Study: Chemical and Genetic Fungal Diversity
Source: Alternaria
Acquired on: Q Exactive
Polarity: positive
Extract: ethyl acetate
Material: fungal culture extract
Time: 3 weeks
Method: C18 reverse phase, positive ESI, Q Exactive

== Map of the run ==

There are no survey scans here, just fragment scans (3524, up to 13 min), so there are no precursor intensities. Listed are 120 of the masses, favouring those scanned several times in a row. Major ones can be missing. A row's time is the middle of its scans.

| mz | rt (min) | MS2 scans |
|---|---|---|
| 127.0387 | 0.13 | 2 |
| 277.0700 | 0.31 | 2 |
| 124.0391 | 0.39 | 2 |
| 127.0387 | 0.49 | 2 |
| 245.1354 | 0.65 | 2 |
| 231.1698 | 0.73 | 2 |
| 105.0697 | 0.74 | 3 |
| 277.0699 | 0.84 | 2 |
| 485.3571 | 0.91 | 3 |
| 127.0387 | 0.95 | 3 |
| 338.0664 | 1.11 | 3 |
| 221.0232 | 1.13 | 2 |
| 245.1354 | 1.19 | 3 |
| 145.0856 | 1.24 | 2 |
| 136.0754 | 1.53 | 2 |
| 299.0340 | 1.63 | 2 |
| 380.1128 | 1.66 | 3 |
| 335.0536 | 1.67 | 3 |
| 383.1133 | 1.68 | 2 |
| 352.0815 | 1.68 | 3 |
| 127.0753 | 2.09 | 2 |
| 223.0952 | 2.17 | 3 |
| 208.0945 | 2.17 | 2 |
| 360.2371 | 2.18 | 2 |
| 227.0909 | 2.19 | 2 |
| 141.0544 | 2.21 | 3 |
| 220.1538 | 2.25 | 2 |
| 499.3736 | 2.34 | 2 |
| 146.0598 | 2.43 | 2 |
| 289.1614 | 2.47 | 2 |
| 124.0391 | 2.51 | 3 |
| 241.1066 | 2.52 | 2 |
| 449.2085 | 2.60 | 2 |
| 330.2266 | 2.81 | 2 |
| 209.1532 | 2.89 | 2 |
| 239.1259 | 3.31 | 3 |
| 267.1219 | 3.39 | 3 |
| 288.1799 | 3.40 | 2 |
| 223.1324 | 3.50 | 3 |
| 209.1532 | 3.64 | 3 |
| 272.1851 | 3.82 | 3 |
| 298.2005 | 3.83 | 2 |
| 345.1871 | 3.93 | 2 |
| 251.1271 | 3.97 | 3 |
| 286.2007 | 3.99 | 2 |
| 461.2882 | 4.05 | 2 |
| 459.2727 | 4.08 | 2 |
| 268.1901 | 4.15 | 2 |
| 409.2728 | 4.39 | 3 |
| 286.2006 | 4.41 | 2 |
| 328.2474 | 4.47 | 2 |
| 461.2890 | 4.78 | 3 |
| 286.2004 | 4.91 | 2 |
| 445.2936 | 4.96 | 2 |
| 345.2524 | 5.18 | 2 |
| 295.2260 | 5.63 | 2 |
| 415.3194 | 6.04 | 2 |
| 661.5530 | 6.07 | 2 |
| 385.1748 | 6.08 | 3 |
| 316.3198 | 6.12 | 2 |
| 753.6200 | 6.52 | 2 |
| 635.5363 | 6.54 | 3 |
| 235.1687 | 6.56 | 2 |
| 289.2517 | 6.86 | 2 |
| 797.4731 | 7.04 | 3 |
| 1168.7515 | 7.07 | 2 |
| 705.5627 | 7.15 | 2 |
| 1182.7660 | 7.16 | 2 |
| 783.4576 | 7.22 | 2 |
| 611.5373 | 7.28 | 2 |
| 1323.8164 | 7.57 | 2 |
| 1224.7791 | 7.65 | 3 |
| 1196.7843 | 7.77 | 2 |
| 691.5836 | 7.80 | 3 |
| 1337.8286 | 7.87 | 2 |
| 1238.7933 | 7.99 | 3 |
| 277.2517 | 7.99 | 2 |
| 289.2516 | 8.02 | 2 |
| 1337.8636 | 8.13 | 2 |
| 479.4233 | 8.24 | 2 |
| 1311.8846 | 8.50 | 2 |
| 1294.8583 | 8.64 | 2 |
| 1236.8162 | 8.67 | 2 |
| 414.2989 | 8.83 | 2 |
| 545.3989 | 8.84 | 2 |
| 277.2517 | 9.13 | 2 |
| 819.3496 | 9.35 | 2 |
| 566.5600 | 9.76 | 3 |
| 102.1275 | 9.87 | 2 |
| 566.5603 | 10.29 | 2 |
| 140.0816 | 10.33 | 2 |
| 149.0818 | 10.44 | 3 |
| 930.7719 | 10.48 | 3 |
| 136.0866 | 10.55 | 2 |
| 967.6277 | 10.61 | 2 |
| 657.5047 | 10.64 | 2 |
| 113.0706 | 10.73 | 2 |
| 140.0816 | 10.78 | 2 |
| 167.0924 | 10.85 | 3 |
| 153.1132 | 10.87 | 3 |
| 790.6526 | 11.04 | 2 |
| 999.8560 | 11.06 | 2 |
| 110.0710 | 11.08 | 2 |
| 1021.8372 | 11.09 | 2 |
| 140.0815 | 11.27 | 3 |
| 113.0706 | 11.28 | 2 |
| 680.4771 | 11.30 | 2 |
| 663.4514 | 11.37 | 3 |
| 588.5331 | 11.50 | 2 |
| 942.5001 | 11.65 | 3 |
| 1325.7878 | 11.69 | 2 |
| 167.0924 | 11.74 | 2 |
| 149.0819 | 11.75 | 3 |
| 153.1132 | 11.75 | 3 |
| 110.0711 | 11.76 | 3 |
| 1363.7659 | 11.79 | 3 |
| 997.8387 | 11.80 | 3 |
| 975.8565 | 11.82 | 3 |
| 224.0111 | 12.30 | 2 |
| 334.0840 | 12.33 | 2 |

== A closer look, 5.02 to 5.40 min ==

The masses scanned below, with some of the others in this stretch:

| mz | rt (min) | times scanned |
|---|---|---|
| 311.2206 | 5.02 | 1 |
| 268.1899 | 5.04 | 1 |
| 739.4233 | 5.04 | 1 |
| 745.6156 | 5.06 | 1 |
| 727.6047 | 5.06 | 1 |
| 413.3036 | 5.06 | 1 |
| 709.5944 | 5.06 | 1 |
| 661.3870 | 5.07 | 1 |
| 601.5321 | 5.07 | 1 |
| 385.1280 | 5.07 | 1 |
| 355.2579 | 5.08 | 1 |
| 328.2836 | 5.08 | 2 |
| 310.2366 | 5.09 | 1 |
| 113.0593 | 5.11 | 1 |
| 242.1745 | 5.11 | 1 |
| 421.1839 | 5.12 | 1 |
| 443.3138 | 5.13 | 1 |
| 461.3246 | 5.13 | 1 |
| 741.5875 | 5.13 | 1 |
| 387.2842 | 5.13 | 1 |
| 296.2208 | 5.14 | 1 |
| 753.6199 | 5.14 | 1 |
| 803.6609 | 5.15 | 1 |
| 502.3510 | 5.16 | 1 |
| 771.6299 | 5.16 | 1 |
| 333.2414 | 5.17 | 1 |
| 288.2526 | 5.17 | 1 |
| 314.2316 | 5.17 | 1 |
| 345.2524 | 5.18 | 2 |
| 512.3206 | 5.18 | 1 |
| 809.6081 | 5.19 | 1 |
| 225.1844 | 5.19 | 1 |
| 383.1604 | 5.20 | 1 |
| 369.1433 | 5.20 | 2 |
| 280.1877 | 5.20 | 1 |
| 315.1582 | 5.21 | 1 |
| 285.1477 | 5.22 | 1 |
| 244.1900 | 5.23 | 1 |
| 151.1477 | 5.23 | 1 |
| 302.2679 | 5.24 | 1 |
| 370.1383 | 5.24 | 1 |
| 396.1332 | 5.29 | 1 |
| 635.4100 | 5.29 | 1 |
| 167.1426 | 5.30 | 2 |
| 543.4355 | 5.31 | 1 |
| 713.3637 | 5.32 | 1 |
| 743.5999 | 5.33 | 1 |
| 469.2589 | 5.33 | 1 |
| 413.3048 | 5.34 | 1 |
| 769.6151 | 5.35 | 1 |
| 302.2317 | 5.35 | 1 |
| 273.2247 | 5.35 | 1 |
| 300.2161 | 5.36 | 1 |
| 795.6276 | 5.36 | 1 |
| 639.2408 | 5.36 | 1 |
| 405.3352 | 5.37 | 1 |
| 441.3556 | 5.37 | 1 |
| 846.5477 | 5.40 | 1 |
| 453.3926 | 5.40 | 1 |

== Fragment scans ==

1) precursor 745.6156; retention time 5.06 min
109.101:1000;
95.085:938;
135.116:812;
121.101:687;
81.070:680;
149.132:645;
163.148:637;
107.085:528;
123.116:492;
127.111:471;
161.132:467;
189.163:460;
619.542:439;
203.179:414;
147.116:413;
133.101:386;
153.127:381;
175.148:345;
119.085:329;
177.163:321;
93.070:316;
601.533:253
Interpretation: Candidate ion formulas, none certain: C43H85O9+, score 0.69. Top candidate: [M+H]+ of C43H84O9. Under C43H85O9+: assigned product ions: 203.179 C15H23+, 189.163 C14H21+, 177.163 C13H21+, 175.148 C13H19+, 163.148 C12H19+, 161.132 C12H17+, 153.127 C10H17O+, 149.132 C11H17+, 147.116 C11H15+, 135.116 C10H15+, 133.101 C10H13+, 127.111 C8H15O+, 119.085 C9H11+, 109.101 C8H13+, 107.085 C8H11+, 95.085 C7H11+, 93.070 C7H9+, 81.070 C6H9+.

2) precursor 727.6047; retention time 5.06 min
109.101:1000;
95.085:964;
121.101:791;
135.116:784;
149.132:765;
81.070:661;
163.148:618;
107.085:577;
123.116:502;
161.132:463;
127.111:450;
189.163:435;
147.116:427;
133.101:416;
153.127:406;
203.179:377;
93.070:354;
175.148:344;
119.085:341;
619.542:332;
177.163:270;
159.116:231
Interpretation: Candidate ion formulas, none certain: C43H83O8+, score 0.59. Top candidate: [M+H]+ of C43H82O8. Under C43H83O8+: assigned ions: 203.179 C15H23+, 189.163 C14H21+, 177.163 C13H21+, 175.148 C13H19+, 163.148 C12H19+, 161.132 C12H17+, 159.116 C12H15+, 153.127 C10H17O+, 149.132 C11H17+, 147.116 C11H15+, 135.116 C10H15+, 133.101 C10H13+, 127.111 C8H15O+, 119.085 C9H11+, 109.101 C8H13+, 107.085 C8H11+, 95.085 C7H11+, 93.070 C7H9+, 81.070 C6H9+.

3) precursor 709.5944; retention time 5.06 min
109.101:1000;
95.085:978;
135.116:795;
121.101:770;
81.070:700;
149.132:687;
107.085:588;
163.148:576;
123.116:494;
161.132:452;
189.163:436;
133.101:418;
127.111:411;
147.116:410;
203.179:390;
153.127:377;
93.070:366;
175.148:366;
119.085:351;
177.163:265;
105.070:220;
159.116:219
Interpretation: Candidate ion formulas, none certain: C43H81O7+, score 0.82. Top candidate: [M+H]+ of C43H80O7. Under C43H81O7+: assigned product ions: 203.179 C15H23+, 189.163 C14H21+, 177.163 C13H21+, 175.148 C13H19+, 163.148 C12H19+, 161.132 C12H17+, 159.116 C12H15+, 153.127 C10H17O+, 149.132 C11H17+, 147.116 C11H15+, 135.116 C10H15+, 133.101 C10H13+, 127.111 C8H15O+, 119.085 C9H11+, 109.101 C8H13+, 107.085 C8H11+, 105.070 C8H9+, 95.085 C7H11+, 93.070 C7H9+, 81.070 C6H9+.

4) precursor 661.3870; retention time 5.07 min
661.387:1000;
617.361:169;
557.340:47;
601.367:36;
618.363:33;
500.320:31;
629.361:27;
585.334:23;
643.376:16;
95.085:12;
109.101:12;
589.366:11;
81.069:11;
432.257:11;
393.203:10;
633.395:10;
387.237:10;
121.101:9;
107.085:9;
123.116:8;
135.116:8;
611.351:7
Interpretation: Likely formula C31H54N6O8 ([M+Na]+, ion C31H54N6NaO8+). Confidence 0.89.
Peak assignments:
81.069 C6H9+
95.085 C7H11+
107.085 C8H11+
109.101 C8H13+
135.116 C10H15+
393.203 C23H30NaO4+
557.340 C27H46N6NaO5+
585.334 C28H46N6NaO6+ (loss of C3H8O2)
589.366 C28H50N6NaO6+ (loss of C3H4O2)
601.367 C29H50N6NaO6+ (loss of C2H4O2)
617.361 C29H50N6NaO7+ (loss of C2H4O)
629.361 C30H50N6NaO7+ (loss of CH4O)
633.395 C30H54N6NaO7+ (loss of CO)
643.376 C31H52N6NaO7+ (loss of H2O)
661.387 C31H54N6NaO8+ (precursor)

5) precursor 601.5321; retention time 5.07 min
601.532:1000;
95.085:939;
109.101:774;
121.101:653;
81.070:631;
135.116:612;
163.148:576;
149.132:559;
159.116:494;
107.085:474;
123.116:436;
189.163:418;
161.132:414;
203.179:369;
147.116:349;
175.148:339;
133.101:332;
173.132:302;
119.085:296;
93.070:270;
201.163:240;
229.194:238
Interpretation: Candidate ion formulas, none certain: C43H69O+, score 0.88. Top candidate: [M+H]+ of C43H68O. Under C43H69O+: fragments: 229.194 C17H25+, 203.179 C15H23+, 201.163 C15H21+, 189.163 C14H21+, 175.148 C13H19+, 173.132 C13H17+, 163.148 C12H19+, 161.132 C12H17+, 159.116 C12H15+, 149.132 C11H17+, 147.116 C11H15+, 135.116 C10H15+, 133.101 C10H13+, 119.085 C9H11+, 109.101 C8H13+, 107.085 C8H11+, 95.085 C7H11+, 93.070 C7H9+, 81.070 C6H9+.

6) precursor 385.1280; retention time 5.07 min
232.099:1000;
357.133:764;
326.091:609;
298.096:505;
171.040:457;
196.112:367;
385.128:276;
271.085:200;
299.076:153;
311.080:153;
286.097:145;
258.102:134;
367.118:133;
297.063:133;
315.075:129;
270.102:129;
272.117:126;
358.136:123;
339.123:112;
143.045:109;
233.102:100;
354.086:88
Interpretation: Likely formula C22H16N4O3 ([M+H]+, ion C22H17N4O3+). Confidence 0.96. Likely class: Indoles and derivatives.
Possible structures for C22H16N4O3 [M+H]+ (probability):
15% Gliocladin C, CN1C(=O)C(=O)N2C(=CC3(c4c[nH]c5ccccc45)c4ccccc4NC23)C1=O
85% something else
Peak assignments:
143.045 C5H7N2O3+
232.099 C16H12N2+•
258.102 C17H12N3+
270.102 C18H12N3+
271.085 C18H11N2O+
272.117 C18H14N3+
286.097 C18H12N3O+ (loss of C4H5NO2)
298.096 C19H12N3O+ (loss of C3H5NO2)
311.080 C20H11N2O2+ (loss of C2H6N2O)
315.075 C19H11N2O3+ (loss of C3H6N2)
326.091 C20H12N3O2+ (loss of C2H5NO)
339.123 C21H15N4O+ (loss of CH2O2)
354.086 C21H12N3O3+ (loss of CH5N)
357.133 C21H17N4O2+ (loss of CO)
367.118 C22H15N4O2+ (loss of H2O)
385.128 C22H17N4O3+ (precursor)

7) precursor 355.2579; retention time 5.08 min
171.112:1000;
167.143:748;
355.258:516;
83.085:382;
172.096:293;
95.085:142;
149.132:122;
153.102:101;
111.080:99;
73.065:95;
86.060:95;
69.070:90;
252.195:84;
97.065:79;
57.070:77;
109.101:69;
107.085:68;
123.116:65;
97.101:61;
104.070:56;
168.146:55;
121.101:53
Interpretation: The ion is C19H35N2O4+. Confidence 0.98. Likely class: Carboxylic acids and derivatives.
Peak assignments:
57.070 C4H9+
69.070 C5H9+
73.065 C4H9O+
83.085 C6H11+
86.060 C4H8NO+
95.085 C7H11+
97.065 C6H9O+
97.101 C7H13+
104.070 C4H10NO2+
107.085 C8H11+
109.101 C8H13+
111.080 C7H11O+
149.132 C11H17+
153.102 C8H13N2O+
167.143 C11H19O+
171.112 C8H15N2O2+
172.096 C8H14NO3+
252.195 C15H26NO2+
355.258 C19H35N2O4+ (precursor)

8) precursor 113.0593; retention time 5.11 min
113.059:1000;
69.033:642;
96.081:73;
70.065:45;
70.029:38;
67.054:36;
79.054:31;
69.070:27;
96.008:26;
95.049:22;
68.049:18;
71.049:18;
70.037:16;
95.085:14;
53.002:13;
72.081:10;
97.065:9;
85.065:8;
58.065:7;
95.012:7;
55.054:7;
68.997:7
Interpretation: [M+H-H2O]+ of C6H10O3; best candidate, uncertain: (Hydroxyethyl)methacrylate, C=C(C)C(=O)OCCO. Confidence 0.67.
Possible structures for C6H10O3 [M+H-H2O]+ (probability):
67% (Hydroxyethyl)methacrylate, C=C(C)C(=O)OCCO
33% something else
Peak assignments:
67.054 C5H7+ (loss of CH2O2)
69.033 C4H5O+ (loss of C2H4O)
69.070 C5H9+ (loss of CO2)
113.059 C6H9O2+ (precursor)

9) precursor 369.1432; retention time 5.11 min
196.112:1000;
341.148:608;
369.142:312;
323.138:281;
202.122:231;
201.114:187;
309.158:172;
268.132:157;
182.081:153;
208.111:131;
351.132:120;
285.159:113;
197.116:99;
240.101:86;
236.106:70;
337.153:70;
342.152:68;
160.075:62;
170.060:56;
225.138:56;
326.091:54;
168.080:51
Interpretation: Likely formula C20H20N2O5 ([M+H]+, ion C20H21N2O5+). Confidence 0.88.
Peak assignments:
160.075 C10H10NO+
168.080 C12H10N+
170.060 C11H8NO+
182.081 C9H12NO3+
196.112 C14H14N+
201.114 C13H15NO+•
202.122 C13H16NO+
208.111 C15H14N+
225.138 C15H17N2+
236.106 C16H14NO+
240.101 C15H14NO2+
268.132 C17H18NO2+
285.159 C17H21N2O2+ (loss of C3O3)
323.138 C19H19N2O3+ (loss of CH2O2)
341.148 C19H21N2O4+ (loss of CO)
351.132 C20H19N2O4+ (loss of H2O)
369.142 C20H21N2O5+ (precursor)

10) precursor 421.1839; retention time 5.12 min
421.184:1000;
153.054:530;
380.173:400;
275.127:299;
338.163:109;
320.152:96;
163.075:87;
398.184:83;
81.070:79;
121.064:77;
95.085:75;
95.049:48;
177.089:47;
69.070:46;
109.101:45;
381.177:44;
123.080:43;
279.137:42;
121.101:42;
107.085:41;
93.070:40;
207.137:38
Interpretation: Likely formula C22H28O8 ([M+H]+, ion C22H29O8+). This scan alone may not settle the call. Confidence 0.87.
Possible structures for C22H28O8 [M+H]+ (probability):
13% Emerone A, Cc1oc(=O)c2c(c1C)OC1(C)C(O)C(=O)C3(O)C(C)(C)C(=O)CC3(O)C(C)C1C2
7% Aspertetranone C, Cc1oc(=O)c2c(c1C)OC1(C)C(C2)C(C)C2(O)CC(=O)C(C)(C)C(=O)C2(O)C1O
80% something else
Peak assignments:
69.070 C5H9+
81.070 C6H9+
93.070 C7H9+
95.049 C6H7O+
95.085 C7H11+
107.085 C8H11+
109.101 C8H13+
121.064 C8H9O+
123.080 C8H11O+
153.054 C8H9O3+
163.075 C10H11O2+
207.137 C13H19O2+
275.127 C16H19O4+
279.137 C19H19O2+
421.184 C22H29O8+ (precursor)

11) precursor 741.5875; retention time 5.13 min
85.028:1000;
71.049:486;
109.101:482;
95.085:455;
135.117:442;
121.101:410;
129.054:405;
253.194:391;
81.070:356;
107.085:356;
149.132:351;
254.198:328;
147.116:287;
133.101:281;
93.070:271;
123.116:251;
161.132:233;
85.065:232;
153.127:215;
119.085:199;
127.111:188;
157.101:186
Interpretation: Candidate ion formulas, none certain: C42H82N2O6P+, score 0.39; C43H81O9+, score 0.15. Low-mass fragments fit 161.132 C12H17+, 157.101 C12H13+, 153.127 C10H17O+, 149.132 C11H17+, 147.116 C11H15+, 135.117 C10H15+, 133.101 C10H13+, 129.054 C6H9O3+, 127.111 C8H15O+, 119.085 C9H11+, 109.101 C8H13+, 107.085 C8H11+, 95.085 C7H11+, 93.070 C7H9+, 85.065 C5H9O+, 85.028 C4H5O2+, 81.070 C6H9+, 71.049 C4H7O+.

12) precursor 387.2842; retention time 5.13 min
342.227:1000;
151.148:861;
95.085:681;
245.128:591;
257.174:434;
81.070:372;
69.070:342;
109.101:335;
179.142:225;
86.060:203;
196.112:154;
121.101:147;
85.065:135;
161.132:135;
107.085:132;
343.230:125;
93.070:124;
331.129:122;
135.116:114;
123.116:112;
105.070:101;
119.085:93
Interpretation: Candidate ion formulas, none certain: C20H39N2O5+, score 0.39. Neutral losses: C2H7N to 342.227. Low-mass fragments fit 161.132 C12H17+, 151.148 C11H19+, 135.116 C10H15+, 119.085 C9H11+, 109.101 C8H13+, 107.085 C8H11+, 105.070 C8H9+, 95.085 C7H11+, 93.070 C7H9+, 86.060 C4H8NO+, 85.065 C5H9O+, 81.070 C6H9+, 69.070 C5H9+.

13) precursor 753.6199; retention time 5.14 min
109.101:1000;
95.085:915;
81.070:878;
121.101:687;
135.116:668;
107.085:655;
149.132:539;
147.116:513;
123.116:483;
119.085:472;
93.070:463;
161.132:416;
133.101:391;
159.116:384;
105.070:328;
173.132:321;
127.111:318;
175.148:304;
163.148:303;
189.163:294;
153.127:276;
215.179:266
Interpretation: Candidate ion formulas, none certain: C45H85O8+, score 0.54. Top candidate: [M+H]+ of C45H84O8. Under C45H85O8+: peaks explained: 215.179 C16H23+, 189.163 C14H21+, 175.148 C13H19+, 173.132 C13H17+, 163.148 C12H19+, 161.132 C12H17+, 159.116 C12H15+, 153.127 C10H17O+, 149.132 C11H17+, 147.116 C11H15+, 135.116 C10H15+, 133.101 C10H13+, 127.111 C8H15O+, 119.085 C9H11+, 109.101 C8H13+, 107.085 C8H11+, 105.070 C8H9+, 95.085 C7H11+, 93.070 C7H9+, 81.070 C6H9+.

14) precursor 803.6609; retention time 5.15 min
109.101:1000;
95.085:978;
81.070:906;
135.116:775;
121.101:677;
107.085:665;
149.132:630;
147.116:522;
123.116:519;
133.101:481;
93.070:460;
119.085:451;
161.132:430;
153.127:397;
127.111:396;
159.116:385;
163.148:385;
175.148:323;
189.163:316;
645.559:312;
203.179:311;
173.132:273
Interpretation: Low-mass fragments fit 173.132 C13H17+, 163.148 C12H19+, 161.132 C12H17+, 159.116 C12H15+, 153.127 C10H17O+, 149.132 C11H17+, 147.116 C11H15+, 135.116 C10H15+, 133.101 C10H13+, 127.111 C8H15O+, 119.085 C9H11+, 109.101 C8H13+, 107.085 C8H11+, 95.085 C7H11+, 93.070 C7H9+, 81.070 C6H9+.

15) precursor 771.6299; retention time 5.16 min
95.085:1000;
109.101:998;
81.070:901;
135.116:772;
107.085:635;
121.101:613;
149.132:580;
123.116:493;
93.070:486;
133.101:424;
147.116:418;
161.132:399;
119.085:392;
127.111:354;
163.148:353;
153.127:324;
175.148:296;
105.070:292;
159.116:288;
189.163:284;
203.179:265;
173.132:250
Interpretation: Low-mass fragments fit 173.132 C13H17+, 163.148 C12H19+, 161.132 C12H17+, 159.116 C12H15+, 153.127 C10H17O+, 149.132 C11H17+, 147.116 C11H15+, 135.116 C10H15+, 133.101 C10H13+, 127.111 C8H15O+, 119.085 C9H11+, 109.101 C8H13+, 107.085 C8H11+, 105.070 C8H9+, 95.085 C7H11+, 93.070 C7H9+, 81.070 C6H9+.

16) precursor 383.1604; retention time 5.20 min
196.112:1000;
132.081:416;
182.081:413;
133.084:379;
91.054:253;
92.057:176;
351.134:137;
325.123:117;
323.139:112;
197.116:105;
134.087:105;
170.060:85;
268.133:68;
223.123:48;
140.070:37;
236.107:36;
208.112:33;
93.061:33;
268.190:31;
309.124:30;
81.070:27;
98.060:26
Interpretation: Neutral losses: CH4O to 351.134, C2H4O2 to 323.139. Low-mass fragments fit 132.081 C9H10N+, 91.054 C7H7+.

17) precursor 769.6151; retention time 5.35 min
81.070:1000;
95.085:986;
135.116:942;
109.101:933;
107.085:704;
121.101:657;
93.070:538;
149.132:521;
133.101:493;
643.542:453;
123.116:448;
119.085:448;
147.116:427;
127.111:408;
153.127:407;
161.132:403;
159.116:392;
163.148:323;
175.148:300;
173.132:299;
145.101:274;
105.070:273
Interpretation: Low-mass fragments fit 173.132 C13H17+, 163.148 C12H19+, 161.132 C12H17+, 159.116 C12H15+, 153.127 C10H17O+, 149.132 C11H17+, 147.116 C11H15+, 145.101 C11H13+, 135.116 C10H15+, 133.101 C10H13+, 127.111 C8H15O+, 119.085 C9H11+, 109.101 C8H13+, 107.085 C8H11+, 105.070 C8H9+, 95.085 C7H11+, 93.070 C7H9+, 81.070 C6H9+.

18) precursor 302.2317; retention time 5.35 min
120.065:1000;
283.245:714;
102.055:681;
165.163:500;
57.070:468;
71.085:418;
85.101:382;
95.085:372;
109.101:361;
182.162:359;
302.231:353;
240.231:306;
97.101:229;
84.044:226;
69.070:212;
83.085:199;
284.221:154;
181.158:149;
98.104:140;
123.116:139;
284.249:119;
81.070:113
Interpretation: Likely formula C16H31NO4 ([M+H]+, ion C16H32NO4+). Confidence 0.84.
Peak assignments:
57.070 C4H9+
69.070 C5H9+
71.085 C5H11+
81.070 C6H9+
83.085 C6H11+
84.044 C4H6NO+
85.101 C6H13+
95.085 C7H11+
97.101 C7H13+
102.055 C4H8NO2+
109.101 C8H13+
120.065 C4H10NO3+
165.163 C12H21+
181.158 C12H21O+
240.231 C15H30NO+ (loss of CH2O3)
284.221 C16H30NO3+ (loss of H2O)
302.231 C16H32NO4+ (precursor)

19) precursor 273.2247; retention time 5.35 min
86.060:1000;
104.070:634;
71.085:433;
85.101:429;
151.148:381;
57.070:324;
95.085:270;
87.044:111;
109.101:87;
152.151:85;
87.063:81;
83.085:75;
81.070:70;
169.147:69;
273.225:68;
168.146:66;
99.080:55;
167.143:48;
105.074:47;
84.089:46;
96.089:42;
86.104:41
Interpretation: Best ion formula, uncertain: C15H30NO3+. The selected precursor is its M+1 isotope peak. Confidence 0.59.

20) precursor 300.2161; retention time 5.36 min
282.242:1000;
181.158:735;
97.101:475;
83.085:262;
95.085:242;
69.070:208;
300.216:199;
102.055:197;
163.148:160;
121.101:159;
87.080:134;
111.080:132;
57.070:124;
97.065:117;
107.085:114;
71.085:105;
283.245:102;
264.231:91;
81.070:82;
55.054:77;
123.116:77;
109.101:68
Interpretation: The ion is C16H30NO4+. Confidence 1.00.
Peak assignments:
55.054 C4H7+
57.070 C4H9+
69.070 C5H9+
71.085 C5H11+
81.070 C6H9+
83.085 C6H11+
87.080 C5H11O+
95.085 C7H11+
97.065 C6H9O+
97.101 C7H13+
102.055 C4H8NO2+
107.085 C8H11+
109.101 C8H13+
111.080 C7H11O+
163.148 C12H19+
181.158 C12H21O+
300.216 C16H30NO4+ (precursor)

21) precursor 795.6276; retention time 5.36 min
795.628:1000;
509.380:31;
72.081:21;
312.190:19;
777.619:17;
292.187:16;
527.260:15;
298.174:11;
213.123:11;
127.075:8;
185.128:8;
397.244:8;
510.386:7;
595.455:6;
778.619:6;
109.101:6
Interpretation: Neutral losses: H2O to 777.619. Low-mass fragments fit 127.075 C7H11O2+, 109.101 C8H13+, 72.081 C4H10N+.

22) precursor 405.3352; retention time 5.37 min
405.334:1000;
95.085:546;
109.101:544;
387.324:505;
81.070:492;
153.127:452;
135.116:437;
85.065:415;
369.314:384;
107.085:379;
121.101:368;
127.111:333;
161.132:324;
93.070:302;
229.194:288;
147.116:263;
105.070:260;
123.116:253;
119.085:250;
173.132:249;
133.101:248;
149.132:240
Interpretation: Level 3: related to the [M+H]+ ion of Panaxadiol, CC1(C)CCCC(C)(C2CCC3(C)C2C(O)CC2C4(C)CCC(O)C(C)(C)C4CCC23C)O1, with -C4H8 (-56.0626 Da). That gives C26H44O3 ([M+H]+). Treat the relationship as a lead only.
Peak assignments:
81.070 C6H9+
93.070 C7H9+
95.085 C7H11+
105.070 C8H9+
107.085 C8H11+
109.101 C8H13+
119.085 C9H11+
127.111 C8H15O+
133.101 C10H13+
135.116 C10H15+
147.116 C11H15+
149.132 C11H17+
161.132 C12H17+
173.132 C13H17+
369.314 C26H41O+ (loss of 2 H2O)
387.324 C26H43O2+ (loss of H2O)
405.334 C26H45O3+ (precursor)

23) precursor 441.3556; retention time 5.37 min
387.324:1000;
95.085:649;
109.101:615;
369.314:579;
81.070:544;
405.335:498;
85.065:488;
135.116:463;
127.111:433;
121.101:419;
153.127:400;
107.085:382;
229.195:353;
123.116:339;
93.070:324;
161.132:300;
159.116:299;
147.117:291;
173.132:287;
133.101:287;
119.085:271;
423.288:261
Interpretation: Likely formula C26H48O5 ([M+H]+, ion C26H49O5+). Confidence 0.92.
Peak assignments:
81.070 C6H9+
85.065 C5H9O+
93.070 C7H9+
95.085 C7H11+
107.085 C8H11+
109.101 C8H13+
119.085 C9H11+
127.111 C8H15O+
133.101 C10H13+
135.116 C10H15+
147.117 C11H15+
153.127 C10H17O+
159.116 C12H15+
161.132 C12H17+
173.132 C13H17+
229.195 C17H25+
369.314 C26H41O+
387.324 C26H43O2+ (loss of 3 H2O)
405.335 C26H45O3+ (loss of 2 H2O)

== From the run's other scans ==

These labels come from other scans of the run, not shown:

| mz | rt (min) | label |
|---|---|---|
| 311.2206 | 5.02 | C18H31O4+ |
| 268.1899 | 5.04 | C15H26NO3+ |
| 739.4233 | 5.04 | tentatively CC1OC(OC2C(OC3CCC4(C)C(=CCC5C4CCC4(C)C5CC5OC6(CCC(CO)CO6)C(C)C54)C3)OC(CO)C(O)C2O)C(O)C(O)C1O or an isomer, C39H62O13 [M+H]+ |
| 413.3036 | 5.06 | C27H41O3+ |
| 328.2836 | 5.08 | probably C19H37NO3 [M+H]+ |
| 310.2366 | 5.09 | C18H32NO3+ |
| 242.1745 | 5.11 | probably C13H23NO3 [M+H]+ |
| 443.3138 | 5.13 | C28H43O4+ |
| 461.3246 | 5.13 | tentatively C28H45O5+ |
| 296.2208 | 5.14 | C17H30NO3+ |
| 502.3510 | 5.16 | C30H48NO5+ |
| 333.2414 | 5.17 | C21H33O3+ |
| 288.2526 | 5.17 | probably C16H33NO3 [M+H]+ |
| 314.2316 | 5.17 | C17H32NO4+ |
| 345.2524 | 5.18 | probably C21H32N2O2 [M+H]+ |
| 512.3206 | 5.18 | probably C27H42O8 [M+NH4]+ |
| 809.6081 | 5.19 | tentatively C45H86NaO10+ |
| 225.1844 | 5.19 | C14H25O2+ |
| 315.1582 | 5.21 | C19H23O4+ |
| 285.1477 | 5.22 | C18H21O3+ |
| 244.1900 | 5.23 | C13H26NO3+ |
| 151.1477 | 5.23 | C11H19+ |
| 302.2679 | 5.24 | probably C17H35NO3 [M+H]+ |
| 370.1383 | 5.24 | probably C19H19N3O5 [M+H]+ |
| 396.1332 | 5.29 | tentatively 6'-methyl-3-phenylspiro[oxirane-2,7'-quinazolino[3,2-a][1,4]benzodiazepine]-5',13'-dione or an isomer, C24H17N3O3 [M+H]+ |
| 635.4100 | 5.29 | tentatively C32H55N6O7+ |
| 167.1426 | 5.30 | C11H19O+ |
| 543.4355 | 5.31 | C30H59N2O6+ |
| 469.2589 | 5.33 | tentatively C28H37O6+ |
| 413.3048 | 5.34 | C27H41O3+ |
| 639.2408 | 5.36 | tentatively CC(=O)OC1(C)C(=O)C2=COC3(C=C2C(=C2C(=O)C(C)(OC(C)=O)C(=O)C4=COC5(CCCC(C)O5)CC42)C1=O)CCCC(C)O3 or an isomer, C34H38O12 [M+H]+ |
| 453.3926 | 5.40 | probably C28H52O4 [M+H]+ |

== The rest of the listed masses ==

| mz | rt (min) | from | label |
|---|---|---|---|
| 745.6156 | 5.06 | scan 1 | unknown |
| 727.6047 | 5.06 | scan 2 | unknown |
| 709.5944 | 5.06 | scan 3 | unknown |
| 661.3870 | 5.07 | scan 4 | probably C31H54N6O8 [M+Na]+ |
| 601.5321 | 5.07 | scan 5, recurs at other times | unknown (perhaps background, or a peak's tail) |
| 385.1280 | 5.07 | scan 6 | probably C22H16N4O3 [M+H]+ |
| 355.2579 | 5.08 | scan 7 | C19H35N2O4+ |
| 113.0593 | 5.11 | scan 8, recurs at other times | tentatively (Hydroxyethyl)methacrylate, C6H10O3 [M+H-H2O]+, usually a lab contaminant (perhaps background, or a peak's tail) |
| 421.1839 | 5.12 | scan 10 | probably C22H28O8 [M+H]+ |
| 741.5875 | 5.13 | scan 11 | unknown |
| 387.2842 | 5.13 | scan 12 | unknown |
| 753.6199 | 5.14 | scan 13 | unknown |
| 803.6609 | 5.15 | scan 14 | unknown |
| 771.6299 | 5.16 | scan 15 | unknown |
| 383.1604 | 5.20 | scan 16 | unknown |
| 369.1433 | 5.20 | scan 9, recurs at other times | probably C20H20N2O5 [M+H]+ (perhaps background, or a peak's tail) |
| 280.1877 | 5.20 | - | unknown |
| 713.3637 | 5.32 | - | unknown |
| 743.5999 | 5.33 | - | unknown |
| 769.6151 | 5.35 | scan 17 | unknown |
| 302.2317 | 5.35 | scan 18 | probably C16H31NO4 [M+H]+ |
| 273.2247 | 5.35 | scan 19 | perhaps an isotope peak of C15H30NO3+ |
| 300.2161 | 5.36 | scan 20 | C16H30NO4+ |
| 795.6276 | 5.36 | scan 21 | unknown |
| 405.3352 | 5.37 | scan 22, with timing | probably [M+H-2H2O]+ of the molecule that gives 441.3556 (C26H48O5) |
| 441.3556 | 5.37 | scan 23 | probably C26H48O5 [M+H]+ |
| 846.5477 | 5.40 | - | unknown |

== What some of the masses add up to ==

- At 5.37 min, 2 masses probably come from one molecule, C26H48O5: 441.3556 [M+H]+ and 405.3352 [M+H-2H2O]+.